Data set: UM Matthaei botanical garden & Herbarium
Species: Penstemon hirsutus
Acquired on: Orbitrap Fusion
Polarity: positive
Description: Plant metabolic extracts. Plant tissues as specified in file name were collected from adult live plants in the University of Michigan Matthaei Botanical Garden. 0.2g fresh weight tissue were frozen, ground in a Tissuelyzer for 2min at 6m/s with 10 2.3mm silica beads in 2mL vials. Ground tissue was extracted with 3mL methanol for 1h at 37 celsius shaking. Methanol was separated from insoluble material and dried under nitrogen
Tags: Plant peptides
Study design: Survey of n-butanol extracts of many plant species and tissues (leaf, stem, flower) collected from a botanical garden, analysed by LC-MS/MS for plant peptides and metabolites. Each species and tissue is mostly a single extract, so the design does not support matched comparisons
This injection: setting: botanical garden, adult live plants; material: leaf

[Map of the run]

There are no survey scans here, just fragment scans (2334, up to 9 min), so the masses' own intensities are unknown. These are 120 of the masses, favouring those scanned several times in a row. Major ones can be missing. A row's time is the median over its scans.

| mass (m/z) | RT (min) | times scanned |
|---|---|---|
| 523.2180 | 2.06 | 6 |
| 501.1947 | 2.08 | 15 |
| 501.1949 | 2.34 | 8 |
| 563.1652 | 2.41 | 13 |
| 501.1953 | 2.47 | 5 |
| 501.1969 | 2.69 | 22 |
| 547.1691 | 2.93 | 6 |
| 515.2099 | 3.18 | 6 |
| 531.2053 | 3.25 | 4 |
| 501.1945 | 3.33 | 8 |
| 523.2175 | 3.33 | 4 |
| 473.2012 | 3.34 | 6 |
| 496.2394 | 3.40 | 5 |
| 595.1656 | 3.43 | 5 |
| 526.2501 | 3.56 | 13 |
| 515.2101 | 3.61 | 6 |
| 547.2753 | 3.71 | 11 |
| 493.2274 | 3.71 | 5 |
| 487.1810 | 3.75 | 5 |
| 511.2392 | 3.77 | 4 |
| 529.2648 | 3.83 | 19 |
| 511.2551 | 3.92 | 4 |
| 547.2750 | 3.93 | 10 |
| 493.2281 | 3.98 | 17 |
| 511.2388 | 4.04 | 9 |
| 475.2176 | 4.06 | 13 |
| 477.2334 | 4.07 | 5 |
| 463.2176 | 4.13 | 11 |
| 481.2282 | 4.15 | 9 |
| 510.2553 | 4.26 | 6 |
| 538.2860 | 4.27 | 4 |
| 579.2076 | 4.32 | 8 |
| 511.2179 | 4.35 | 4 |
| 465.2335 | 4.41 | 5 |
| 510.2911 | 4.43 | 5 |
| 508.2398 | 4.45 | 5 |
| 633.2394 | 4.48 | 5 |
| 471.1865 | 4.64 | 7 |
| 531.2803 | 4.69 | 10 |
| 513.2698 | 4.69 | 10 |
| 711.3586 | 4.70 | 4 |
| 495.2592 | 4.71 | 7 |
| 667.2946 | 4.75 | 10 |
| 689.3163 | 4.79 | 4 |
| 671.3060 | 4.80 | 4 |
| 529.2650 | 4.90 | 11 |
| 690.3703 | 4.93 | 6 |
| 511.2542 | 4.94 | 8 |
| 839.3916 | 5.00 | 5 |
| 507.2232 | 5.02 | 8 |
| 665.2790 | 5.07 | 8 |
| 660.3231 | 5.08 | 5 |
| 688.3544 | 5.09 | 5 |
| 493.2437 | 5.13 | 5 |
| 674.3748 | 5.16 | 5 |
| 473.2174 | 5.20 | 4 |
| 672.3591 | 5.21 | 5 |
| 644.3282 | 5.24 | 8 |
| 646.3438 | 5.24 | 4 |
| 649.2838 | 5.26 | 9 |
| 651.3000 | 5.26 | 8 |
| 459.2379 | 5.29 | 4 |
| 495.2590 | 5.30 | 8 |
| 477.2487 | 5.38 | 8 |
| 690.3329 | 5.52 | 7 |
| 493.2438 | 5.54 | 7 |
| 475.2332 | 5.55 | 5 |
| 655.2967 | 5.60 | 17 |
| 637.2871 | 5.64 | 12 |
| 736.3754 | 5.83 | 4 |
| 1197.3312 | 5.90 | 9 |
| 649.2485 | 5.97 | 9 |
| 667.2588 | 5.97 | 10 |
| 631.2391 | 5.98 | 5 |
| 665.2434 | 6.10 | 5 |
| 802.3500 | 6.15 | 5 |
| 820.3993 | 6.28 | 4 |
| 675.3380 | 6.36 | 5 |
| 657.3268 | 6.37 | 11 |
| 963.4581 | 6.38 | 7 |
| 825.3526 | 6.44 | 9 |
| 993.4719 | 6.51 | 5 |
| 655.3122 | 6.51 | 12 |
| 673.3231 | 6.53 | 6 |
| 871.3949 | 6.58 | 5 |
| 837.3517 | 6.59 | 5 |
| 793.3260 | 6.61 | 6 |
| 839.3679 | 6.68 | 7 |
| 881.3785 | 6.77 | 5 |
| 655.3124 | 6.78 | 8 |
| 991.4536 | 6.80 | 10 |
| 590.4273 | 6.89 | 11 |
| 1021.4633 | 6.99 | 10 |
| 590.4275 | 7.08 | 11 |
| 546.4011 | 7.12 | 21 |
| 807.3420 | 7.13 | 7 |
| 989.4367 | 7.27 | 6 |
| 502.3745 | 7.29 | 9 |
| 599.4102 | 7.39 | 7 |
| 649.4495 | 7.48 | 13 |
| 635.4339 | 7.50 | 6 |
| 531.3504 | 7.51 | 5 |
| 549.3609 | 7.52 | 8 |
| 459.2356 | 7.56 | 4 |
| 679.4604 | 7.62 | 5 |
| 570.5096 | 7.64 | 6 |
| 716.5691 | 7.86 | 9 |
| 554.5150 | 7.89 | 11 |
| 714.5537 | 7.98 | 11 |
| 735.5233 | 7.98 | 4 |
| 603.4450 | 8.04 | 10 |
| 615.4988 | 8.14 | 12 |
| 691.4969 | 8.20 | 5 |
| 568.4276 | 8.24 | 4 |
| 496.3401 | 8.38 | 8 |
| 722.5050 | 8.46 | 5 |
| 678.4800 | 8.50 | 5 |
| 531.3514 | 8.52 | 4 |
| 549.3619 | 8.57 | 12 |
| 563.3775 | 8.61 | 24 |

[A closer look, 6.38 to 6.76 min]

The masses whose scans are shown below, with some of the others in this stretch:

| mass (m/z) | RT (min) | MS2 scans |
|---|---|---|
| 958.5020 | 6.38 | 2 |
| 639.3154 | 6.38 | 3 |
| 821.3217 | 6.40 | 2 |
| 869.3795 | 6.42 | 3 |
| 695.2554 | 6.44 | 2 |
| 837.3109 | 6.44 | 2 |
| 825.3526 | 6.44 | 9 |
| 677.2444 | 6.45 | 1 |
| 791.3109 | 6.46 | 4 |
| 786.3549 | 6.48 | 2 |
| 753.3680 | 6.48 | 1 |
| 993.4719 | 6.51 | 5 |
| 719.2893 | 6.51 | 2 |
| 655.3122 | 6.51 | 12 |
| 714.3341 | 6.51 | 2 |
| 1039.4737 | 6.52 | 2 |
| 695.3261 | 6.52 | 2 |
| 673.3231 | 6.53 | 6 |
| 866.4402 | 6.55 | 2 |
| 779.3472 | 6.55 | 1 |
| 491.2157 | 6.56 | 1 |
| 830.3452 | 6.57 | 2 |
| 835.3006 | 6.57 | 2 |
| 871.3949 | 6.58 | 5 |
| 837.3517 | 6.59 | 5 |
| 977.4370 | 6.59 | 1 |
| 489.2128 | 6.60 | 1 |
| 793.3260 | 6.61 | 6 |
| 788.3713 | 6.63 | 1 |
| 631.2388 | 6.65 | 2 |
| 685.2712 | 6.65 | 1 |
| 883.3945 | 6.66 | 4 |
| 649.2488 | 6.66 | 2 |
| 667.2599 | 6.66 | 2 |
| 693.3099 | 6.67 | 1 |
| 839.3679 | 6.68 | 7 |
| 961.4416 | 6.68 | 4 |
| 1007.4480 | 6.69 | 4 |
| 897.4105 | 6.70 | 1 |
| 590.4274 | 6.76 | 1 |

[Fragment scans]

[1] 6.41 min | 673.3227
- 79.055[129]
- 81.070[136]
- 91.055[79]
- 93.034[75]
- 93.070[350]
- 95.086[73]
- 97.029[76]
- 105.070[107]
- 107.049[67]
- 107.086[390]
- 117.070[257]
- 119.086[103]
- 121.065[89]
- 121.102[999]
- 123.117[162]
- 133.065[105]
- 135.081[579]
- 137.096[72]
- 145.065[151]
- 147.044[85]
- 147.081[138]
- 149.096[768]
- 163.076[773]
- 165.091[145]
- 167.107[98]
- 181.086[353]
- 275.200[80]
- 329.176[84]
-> Ion formula probably C36H49O12+. Confidence 0.72.
Assigned peaks:
  79.055 C6H7+
  81.070 C6H9+
  91.055 C7H7+
  93.034 C6H5O+
  93.070 C7H9+
  95.086 C7H11+
  97.029 C5H5O2+
  105.070 C8H9+
  107.049 C7H7O+
  107.086 C8H11+
  117.070 C9H9+
  119.086 C9H11+
  121.065 C8H9O+
  123.117 C9H15+
  133.065 C9H9O+
  137.096 C9H13O+
  145.065 C10H9O+
  147.044 C9H7O2+
  181.086 C10H13O3+
  275.200 C18H27O2+
  329.176 C20H25O4+

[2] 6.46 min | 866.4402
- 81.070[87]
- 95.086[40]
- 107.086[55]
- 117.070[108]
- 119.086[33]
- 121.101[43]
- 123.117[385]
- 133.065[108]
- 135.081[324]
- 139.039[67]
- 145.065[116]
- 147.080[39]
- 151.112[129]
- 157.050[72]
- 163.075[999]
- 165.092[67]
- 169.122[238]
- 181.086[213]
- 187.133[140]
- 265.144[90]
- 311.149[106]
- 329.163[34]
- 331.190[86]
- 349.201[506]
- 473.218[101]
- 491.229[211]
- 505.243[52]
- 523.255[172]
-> Small ions: 139.039 C7H7O3+, 123.117 C9H15+, 117.070 C9H9+, 107.086 C8H11+, 81.070 C6H9+.

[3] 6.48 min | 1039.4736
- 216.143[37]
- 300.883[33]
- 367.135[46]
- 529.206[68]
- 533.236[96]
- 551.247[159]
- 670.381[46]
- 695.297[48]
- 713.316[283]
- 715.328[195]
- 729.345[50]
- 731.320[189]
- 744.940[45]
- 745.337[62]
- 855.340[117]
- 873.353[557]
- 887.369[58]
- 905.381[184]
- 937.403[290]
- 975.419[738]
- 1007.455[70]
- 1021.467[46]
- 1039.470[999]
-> Ion formula probably C49H76NaO22+. Another ion of the same compound would help confirm this. Confidence 0.75.
Assigned peaks:
  713.316 C36H50NaO13+
  715.328 C36H52NaO13+
  729.345 C37H54NaO13+
  731.320 C27H55O22+
  745.337 C28H57O22+
  905.381 C43H62NaO19+ (loss of C6H14O3)
  1021.467 C49H74NaO21+ (loss of H2O)
  1039.470 precursor

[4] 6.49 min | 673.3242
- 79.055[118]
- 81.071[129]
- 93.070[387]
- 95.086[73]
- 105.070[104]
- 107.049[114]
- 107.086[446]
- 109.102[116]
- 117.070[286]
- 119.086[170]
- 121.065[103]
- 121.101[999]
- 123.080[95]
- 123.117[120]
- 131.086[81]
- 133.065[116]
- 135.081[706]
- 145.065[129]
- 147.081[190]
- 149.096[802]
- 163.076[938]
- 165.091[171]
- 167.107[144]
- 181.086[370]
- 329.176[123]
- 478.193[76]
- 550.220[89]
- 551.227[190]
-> Ion formula probably C36H49O12+. Confidence 0.72.
Assigned peaks:
  79.055 C6H7+
  81.071 C6H9+
  93.070 C7H9+
  95.086 C7H11+
  105.070 C8H9+
  107.049 C7H7O+
  107.086 C8H11+
  109.102 C8H13+
  117.070 C9H9+
  119.086 C9H11+
  121.065 C8H9O+
  123.080 C8H11O+
  123.117 C9H15+
  131.086 C10H11+
  133.065 C9H9O+
  145.065 C10H9O+
  181.086 C10H13O3+
  329.176 C20H25O4+

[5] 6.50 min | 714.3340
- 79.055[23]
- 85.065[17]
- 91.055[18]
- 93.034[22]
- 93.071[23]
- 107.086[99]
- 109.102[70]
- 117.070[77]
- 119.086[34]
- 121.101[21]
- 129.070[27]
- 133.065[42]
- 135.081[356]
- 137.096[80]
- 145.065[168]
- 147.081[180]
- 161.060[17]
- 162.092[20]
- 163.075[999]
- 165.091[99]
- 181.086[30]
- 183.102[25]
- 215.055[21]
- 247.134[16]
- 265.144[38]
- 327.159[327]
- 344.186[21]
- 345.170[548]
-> Likely formula C34H48O15 ([M+NH4]+, ion C34H52NO15+). Another ion of the same compound would help confirm this. Confidence 0.87.
Assigned peaks:
  107.086 C8H11+
  109.102 C8H13+
  117.070 C9H9+
  133.065 C9H9O+
  137.096 C9H13O+
  145.065 C10H9O+
  327.159 C20H23O4+
  345.170 C20H25O5+

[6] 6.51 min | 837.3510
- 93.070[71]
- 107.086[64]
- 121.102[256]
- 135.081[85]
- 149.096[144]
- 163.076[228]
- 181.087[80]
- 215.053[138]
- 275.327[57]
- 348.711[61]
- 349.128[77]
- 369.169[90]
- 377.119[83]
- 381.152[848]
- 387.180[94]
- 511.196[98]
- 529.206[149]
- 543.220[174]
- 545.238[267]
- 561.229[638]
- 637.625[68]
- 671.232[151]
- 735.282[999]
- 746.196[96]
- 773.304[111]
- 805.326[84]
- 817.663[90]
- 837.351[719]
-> Ion formula probably C39H58NaO18+. Confidence 0.80.
Assigned peaks:
  93.070 C7H9+
  107.086 C8H11+
  181.087 C10H13O3+
  215.053 C7H12NaO6+
  377.119 C26H17O3+
  381.152 C17H26NaO8+
  511.196 C26H32NaO9+
  543.220 C27H36NaO10+
  561.229 C27H38NaO11+
  735.282 C34H48NaO16+ (loss of C5H10O2)
  805.326 C38H54NaO17+ (loss of CH4O)
  837.351 precursor

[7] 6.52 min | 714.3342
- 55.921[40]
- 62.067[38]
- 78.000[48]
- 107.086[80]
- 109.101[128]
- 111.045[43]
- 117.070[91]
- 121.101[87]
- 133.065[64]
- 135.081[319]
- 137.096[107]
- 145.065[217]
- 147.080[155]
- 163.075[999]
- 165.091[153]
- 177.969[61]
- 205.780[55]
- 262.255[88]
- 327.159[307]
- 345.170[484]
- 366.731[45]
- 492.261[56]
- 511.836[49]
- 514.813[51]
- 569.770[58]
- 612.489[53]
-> Likely formula C34H48O15 ([M+NH4]+, ion C34H52NO15+). Another ion of the same compound would help confirm this. Confidence 0.87.
Assigned peaks:
  107.086 C8H11+
  109.101 C8H13+
  111.045 C6H7O2+
  117.070 C9H9+
  133.065 C9H9O+
  137.096 C9H13O+
  145.065 C10H9O+
  327.159 C20H23O4+
  345.170 C20H25O5+
  492.261 C26H38NO8+

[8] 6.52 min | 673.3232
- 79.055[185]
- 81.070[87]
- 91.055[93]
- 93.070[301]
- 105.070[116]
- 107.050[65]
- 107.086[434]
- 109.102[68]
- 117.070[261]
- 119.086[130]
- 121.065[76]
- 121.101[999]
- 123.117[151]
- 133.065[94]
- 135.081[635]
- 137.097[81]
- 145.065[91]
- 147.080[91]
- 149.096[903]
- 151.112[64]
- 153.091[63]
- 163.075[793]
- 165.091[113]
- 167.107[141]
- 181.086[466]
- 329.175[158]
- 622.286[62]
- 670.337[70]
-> Ion formula probably C36H49O12+. Confidence 0.72.
Assigned peaks:
  79.055 C6H7+
  81.070 C6H9+
  91.055 C7H7+
  93.070 C7H9+
  105.070 C8H9+
  107.050 C7H7O+
  107.086 C8H11+
  109.102 C8H13+
  117.070 C9H9+
  119.086 C9H11+
  121.065 C8H9O+
  123.117 C9H15+
  133.065 C9H9O+
  137.097 C9H13O+
  145.065 C10H9O+
  151.112 C10H15O+
  153.091 C9H13O2+
  181.086 C10H13O3+
  329.175 C20H25O4+

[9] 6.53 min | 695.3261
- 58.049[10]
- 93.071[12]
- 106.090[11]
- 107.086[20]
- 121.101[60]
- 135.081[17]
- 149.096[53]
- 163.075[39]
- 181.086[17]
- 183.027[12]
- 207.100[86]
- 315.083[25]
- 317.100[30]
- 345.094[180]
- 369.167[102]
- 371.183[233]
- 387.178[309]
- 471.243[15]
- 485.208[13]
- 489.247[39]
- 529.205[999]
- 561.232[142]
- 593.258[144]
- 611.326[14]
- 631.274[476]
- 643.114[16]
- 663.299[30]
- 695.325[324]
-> Not annotated.

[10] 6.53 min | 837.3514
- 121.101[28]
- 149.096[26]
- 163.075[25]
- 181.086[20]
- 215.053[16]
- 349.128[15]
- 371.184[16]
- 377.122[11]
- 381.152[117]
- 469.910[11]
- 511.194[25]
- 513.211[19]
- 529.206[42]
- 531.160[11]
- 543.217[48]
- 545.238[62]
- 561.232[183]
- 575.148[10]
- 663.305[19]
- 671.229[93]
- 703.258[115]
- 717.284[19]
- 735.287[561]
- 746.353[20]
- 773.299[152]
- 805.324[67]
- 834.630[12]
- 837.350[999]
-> Ion formula probably C39H58NaO18+. Confidence 0.80.
Assigned peaks:
  381.152 C17H26NaO8+
  511.194 C26H32NaO9+
  703.258 C33H44NaO15+ (loss of C6H14O3)
  805.324 C38H54NaO17+ (loss of CH4O)
  837.350 precursor

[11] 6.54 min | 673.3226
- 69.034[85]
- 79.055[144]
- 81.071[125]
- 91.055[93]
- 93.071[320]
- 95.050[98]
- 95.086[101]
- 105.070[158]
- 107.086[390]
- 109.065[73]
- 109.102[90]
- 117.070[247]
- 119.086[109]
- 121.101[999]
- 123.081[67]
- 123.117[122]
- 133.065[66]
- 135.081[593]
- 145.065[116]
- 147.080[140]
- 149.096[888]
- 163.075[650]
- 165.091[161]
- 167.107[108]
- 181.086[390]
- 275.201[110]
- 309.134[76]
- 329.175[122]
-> Ion formula probably C36H49O12+. Confidence 0.72.
Assigned peaks:
  69.034 C4H5O+
  79.055 C6H7+
  81.071 C6H9+
  91.055 C7H7+
  93.071 C7H9+
  95.050 C6H7O+
  95.086 C7H11+
  105.070 C8H9+
  107.086 C8H11+
  109.065 C7H9O+
  109.102 C8H13+
  117.070 C9H9+
  119.086 C9H11+
  123.081 C8H11O+
  123.117 C9H15+
  133.065 C9H9O+
  145.065 C10H9O+
  181.086 C10H13O3+
  275.201 C18H27O2+
  309.134 C16H21O6+
  329.175 C20H25O4+

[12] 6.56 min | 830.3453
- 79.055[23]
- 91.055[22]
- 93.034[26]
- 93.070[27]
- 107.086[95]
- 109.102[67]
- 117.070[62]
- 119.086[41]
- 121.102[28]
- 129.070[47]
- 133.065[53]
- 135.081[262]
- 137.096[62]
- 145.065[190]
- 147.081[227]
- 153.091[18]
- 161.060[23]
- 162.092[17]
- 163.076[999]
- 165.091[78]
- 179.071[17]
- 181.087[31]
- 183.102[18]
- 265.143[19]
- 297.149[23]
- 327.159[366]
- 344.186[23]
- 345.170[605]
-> Ion formula probably C38H56NO19+. Confidence 0.72.
Assigned peaks:
  107.086 C8H11+
  109.102 C8H13+
  117.070 C9H9+
  119.086 C9H11+
  129.070 C10H9+
  133.065 C9H9O+
  137.096 C9H13O+
  145.065 C10H9O+
  327.159 C20H23O4+
  345.170 C20H25O5+

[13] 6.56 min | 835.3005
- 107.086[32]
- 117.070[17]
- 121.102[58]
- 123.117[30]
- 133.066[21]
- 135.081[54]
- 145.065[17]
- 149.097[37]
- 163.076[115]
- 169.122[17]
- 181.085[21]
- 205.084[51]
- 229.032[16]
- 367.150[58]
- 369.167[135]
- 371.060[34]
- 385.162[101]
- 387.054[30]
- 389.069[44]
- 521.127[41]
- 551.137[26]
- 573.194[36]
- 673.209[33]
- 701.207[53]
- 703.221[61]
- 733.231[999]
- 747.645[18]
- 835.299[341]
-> Ion formula probably C38H52NaO19+. Another ion of the same compound would help confirm this. Confidence 0.71.
Assigned peaks:
  205.084 C10H14NaO3+
  369.167 C20H26NaO5+
  385.162 C20H26NaO6+
  389.069 C13H18NaO12+
  701.207 C32H38NaO16+ (loss of C6H14O3)
  703.221 C32H40NaO16+ (loss of C6H12O3)
  835.299 precursor

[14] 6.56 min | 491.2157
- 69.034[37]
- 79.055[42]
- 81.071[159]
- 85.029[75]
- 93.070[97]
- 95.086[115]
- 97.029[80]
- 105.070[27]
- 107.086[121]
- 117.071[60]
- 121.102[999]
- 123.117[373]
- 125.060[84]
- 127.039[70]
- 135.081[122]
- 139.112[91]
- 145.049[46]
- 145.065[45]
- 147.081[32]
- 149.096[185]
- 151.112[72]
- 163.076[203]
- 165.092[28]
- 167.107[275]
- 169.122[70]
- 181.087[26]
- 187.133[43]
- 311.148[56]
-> Likely formula C22H34O12 ([M+H]+, ion C22H35O12+). Confidence 0.82.
Assigned peaks:
  79.055 C6H7+
  81.071 C6H9+
  85.029 C4H5O2+
  93.070 C7H9+
  95.086 C7H11+
  97.029 C5H5O2+
  107.086 C8H11+
  117.071 C9H9+
  123.117 C9H15+
  125.060 C7H9O2+
  127.039 C6H7O3+
  139.112 C9H15O+
  145.049 C6H9O4+
  145.065 C10H9O+
  151.112 C10H15O+
  169.122 C10H17O2+
  187.133 C10H19O3+
  311.148 C16H23O6+ (loss of C6H12O6)

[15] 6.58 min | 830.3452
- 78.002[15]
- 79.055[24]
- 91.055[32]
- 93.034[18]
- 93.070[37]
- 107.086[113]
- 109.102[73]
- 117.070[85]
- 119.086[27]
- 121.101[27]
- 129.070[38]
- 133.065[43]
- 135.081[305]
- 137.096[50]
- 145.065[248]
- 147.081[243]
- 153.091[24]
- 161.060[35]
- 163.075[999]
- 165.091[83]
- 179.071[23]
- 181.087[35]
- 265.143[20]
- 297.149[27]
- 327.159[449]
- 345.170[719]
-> Ion formula probably C38H56NO19+. Confidence 0.72.
Assigned peaks:
  107.086 C8H11+
  109.102 C8H13+
  117.070 C9H9+
  133.065 C9H9O+
  137.096 C9H13O+
  145.065 C10H9O+
  327.159 C20H23O4+
  345.170 C20H25O5+

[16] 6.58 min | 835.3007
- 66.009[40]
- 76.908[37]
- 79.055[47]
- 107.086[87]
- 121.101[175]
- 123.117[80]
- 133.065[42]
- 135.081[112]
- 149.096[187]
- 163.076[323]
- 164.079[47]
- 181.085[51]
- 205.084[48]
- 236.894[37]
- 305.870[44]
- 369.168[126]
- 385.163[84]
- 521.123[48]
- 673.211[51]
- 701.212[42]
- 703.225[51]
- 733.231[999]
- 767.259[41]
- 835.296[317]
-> Ion formula probably C38H52NaO19+. Another ion of the same compound would help confirm this. Confidence 0.71.
Assigned peaks:
  79.055 C6H7+
  107.086 C8H11+
  123.117 C9H15+
  133.065 C9H9O+
  181.085 C10H13O3+
  205.084 C10H14NaO3+
  369.168 C20H26NaO5+
  385.163 C20H26NaO6+
  673.211 C31H38NaO15+ (loss of C7H14O4)
  703.225 C32H40NaO16+ (loss of C6H12O3)
  835.296 precursor

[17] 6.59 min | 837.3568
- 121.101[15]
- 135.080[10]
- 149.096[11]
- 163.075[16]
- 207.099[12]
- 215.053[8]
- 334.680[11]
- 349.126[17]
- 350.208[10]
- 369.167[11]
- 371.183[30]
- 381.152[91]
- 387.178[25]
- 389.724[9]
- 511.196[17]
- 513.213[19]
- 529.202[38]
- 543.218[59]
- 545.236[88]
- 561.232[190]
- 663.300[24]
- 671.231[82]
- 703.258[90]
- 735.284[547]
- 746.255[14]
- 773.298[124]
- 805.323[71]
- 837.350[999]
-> Ion formula probably C39H58NaO18+. Confidence 0.80.
Assigned peaks:
  371.183 C20H28NaO5+
  381.152 C17H26NaO8+
  387.178 C20H28NaO6+
  529.202 C26H34NaO10+
  543.218 C27H36NaO10+
  703.258 C33H44NaO15+ (loss of C6H14O3)
  805.323 C38H54NaO17+ (loss of CH4O)
  837.350 precursor

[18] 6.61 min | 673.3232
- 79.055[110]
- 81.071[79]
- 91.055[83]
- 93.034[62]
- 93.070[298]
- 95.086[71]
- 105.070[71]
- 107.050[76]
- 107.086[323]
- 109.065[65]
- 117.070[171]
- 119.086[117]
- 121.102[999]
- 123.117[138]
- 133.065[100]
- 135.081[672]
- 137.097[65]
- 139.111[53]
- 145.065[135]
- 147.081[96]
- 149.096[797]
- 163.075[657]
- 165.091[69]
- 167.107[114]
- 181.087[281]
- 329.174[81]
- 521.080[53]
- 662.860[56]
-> Ion formula probably C36H49O12+. Confidence 0.72.
Assigned peaks:
  79.055 C6H7+
  81.071 C6H9+
  91.055 C7H7+
  93.034 C6H5O+
  93.070 C7H9+
  95.086 C7H11+
  105.070 C8H9+
  107.050 C7H7O+
  107.086 C8H11+
  109.065 C7H9O+
  117.070 C9H9+
  119.086 C9H11+
  123.117 C9H15+
  133.065 C9H9O+
  137.097 C9H13O+
  139.111 C9H15O+
  145.065 C10H9O+
  181.087 C10H13O3+
  329.174 C20H25O4+

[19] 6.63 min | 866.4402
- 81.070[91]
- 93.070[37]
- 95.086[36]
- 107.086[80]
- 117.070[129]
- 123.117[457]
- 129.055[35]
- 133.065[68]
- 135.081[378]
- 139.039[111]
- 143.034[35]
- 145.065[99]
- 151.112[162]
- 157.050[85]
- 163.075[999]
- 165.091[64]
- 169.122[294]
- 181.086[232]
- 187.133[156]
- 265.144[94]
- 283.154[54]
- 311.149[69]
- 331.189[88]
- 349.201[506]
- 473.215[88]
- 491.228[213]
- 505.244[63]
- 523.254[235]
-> Small ions: 151.112 C10H15O+, 139.039 C7H7O3+, 123.117 C9H15+, 117.070 C9H9+, 107.086 C8H11+, 81.070 C6H9+.

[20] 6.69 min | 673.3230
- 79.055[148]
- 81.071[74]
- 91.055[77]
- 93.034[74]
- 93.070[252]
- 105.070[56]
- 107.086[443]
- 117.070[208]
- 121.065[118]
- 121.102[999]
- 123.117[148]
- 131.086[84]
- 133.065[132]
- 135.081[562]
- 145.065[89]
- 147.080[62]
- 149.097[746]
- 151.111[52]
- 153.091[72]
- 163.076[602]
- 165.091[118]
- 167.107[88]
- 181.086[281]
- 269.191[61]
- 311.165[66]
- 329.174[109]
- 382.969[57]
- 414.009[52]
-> Ion formula probably C36H49O12+. Confidence 0.72.
Assigned peaks:
  79.055 C6H7+
  81.071 C6H9+
  91.055 C7H7+
  93.034 C6H5O+
  93.070 C7H9+
  105.070 C8H9+
  107.086 C8H11+
  117.070 C9H9+
  121.065 C8H9O+
  123.117 C9H15+
  131.086 C10H11+
  133.065 C9H9O+
  145.065 C10H9O+
  151.111 C10H15O+
  153.091 C9H13O2+
  181.086 C10H13O3+
  269.191 C19H25O+
  311.165 C20H23O3+
  329.174 C20H25O4+

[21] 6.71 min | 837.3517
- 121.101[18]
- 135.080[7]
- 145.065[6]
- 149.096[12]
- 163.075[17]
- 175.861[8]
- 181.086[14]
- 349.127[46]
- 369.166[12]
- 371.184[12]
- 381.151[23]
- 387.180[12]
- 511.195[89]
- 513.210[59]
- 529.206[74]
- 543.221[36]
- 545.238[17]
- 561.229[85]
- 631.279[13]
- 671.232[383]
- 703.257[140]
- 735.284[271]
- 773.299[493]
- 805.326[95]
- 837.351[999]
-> Ion formula probably C39H58NaO18+. Confidence 0.80.
Assigned peaks:
  381.151 C17H26NaO8+
  511.195 C26H32NaO9+
  513.210 C26H34NaO9+
  561.229 C27H38NaO11+
  703.257 C33H44NaO15+ (loss of C6H14O3)
  805.326 C38H54NaO17+ (loss of CH4O)
  837.351 precursor

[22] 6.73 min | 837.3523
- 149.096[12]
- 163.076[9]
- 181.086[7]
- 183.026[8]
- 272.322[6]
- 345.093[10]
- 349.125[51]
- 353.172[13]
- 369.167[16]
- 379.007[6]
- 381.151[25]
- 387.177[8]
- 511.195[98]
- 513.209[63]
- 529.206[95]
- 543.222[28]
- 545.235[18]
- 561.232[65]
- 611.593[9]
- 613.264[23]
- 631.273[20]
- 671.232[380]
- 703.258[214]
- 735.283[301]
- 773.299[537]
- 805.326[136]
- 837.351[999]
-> Ion formula probably C39H58NaO18+. Confidence 0.80.
Assigned peaks:
  349.125 C16H22NaO7+
  381.151 C17H26NaO8+
  511.195 C26H32NaO9+
  513.209 C26H34NaO9+
  613.264 C31H42NaO11+
  703.258 C33H44NaO15+ (loss of C6H14O3)
  805.326 C38H54NaO17+ (loss of CH4O)
  837.351 precursor

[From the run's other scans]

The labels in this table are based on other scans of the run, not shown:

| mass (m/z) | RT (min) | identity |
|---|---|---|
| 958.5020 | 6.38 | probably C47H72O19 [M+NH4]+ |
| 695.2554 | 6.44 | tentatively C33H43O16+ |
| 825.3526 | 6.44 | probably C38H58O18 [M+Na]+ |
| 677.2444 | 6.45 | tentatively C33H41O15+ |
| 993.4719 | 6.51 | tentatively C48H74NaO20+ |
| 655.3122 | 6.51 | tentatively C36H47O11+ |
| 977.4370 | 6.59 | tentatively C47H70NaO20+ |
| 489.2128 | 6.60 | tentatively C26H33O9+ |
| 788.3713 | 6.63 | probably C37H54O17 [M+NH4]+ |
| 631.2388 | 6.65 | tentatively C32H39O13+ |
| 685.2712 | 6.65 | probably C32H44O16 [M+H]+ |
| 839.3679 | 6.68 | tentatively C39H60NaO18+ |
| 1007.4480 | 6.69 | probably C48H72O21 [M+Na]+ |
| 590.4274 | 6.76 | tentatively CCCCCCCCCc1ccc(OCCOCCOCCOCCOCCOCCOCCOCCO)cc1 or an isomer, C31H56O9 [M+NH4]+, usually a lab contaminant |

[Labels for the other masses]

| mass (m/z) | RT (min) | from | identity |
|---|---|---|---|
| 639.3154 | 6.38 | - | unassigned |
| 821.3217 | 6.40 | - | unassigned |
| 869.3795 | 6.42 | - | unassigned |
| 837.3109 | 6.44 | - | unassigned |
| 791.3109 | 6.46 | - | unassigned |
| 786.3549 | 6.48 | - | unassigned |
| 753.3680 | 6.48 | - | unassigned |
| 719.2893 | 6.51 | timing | probably [M+Na]+ of the molecule that gives 714.3341 (C34H48O15) |
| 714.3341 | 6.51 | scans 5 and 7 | probably C34H48O15 [M+NH4]+ |
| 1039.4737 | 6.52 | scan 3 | tentatively C49H76NaO22+ |
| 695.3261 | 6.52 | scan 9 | unassigned |
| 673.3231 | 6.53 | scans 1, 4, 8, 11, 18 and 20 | tentatively C36H49O12+ |
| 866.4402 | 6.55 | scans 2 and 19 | unassigned |
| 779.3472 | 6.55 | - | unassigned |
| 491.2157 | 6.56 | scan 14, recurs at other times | probably C22H34O12 [M+H]+ (perhaps background, or a peak's tail) |
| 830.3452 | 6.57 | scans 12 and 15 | tentatively C38H56NO19+ |
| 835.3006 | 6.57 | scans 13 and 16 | tentatively C38H52NaO19+ |
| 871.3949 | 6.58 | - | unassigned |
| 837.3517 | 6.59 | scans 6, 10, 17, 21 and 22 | tentatively C39H58NaO18+ |
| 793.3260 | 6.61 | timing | probably [M+Na]+ of the molecule that gives 788.3713 (C37H54O17) |
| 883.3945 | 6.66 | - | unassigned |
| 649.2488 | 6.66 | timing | probably [M+H-2H2O]+ of the molecule that gives 685.2712 (C32H44O16) |
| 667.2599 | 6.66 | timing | probably [M+H-H2O]+ of the molecule that gives 685.2712 (C32H44O16) |
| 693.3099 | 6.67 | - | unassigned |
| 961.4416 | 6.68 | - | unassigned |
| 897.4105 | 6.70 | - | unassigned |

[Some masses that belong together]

- At 6.51 min, 2 masses probably come from one molecule, C34H48O15: 714.3341 [M+NH4]+ and 719.2893 [M+Na]+.
- At 6.63 min, 2 masses probably come from one molecule, C37H54O17: 788.3713 [M+NH4]+ and 793.3260 [M+Na]+.
- At 6.65 min, 3 masses probably come from one molecule, C32H44O16: 685.2712 [M+H]+, 667.2599 [M+H-H2O]+ and 649.2488 [M+H-2H2O]+.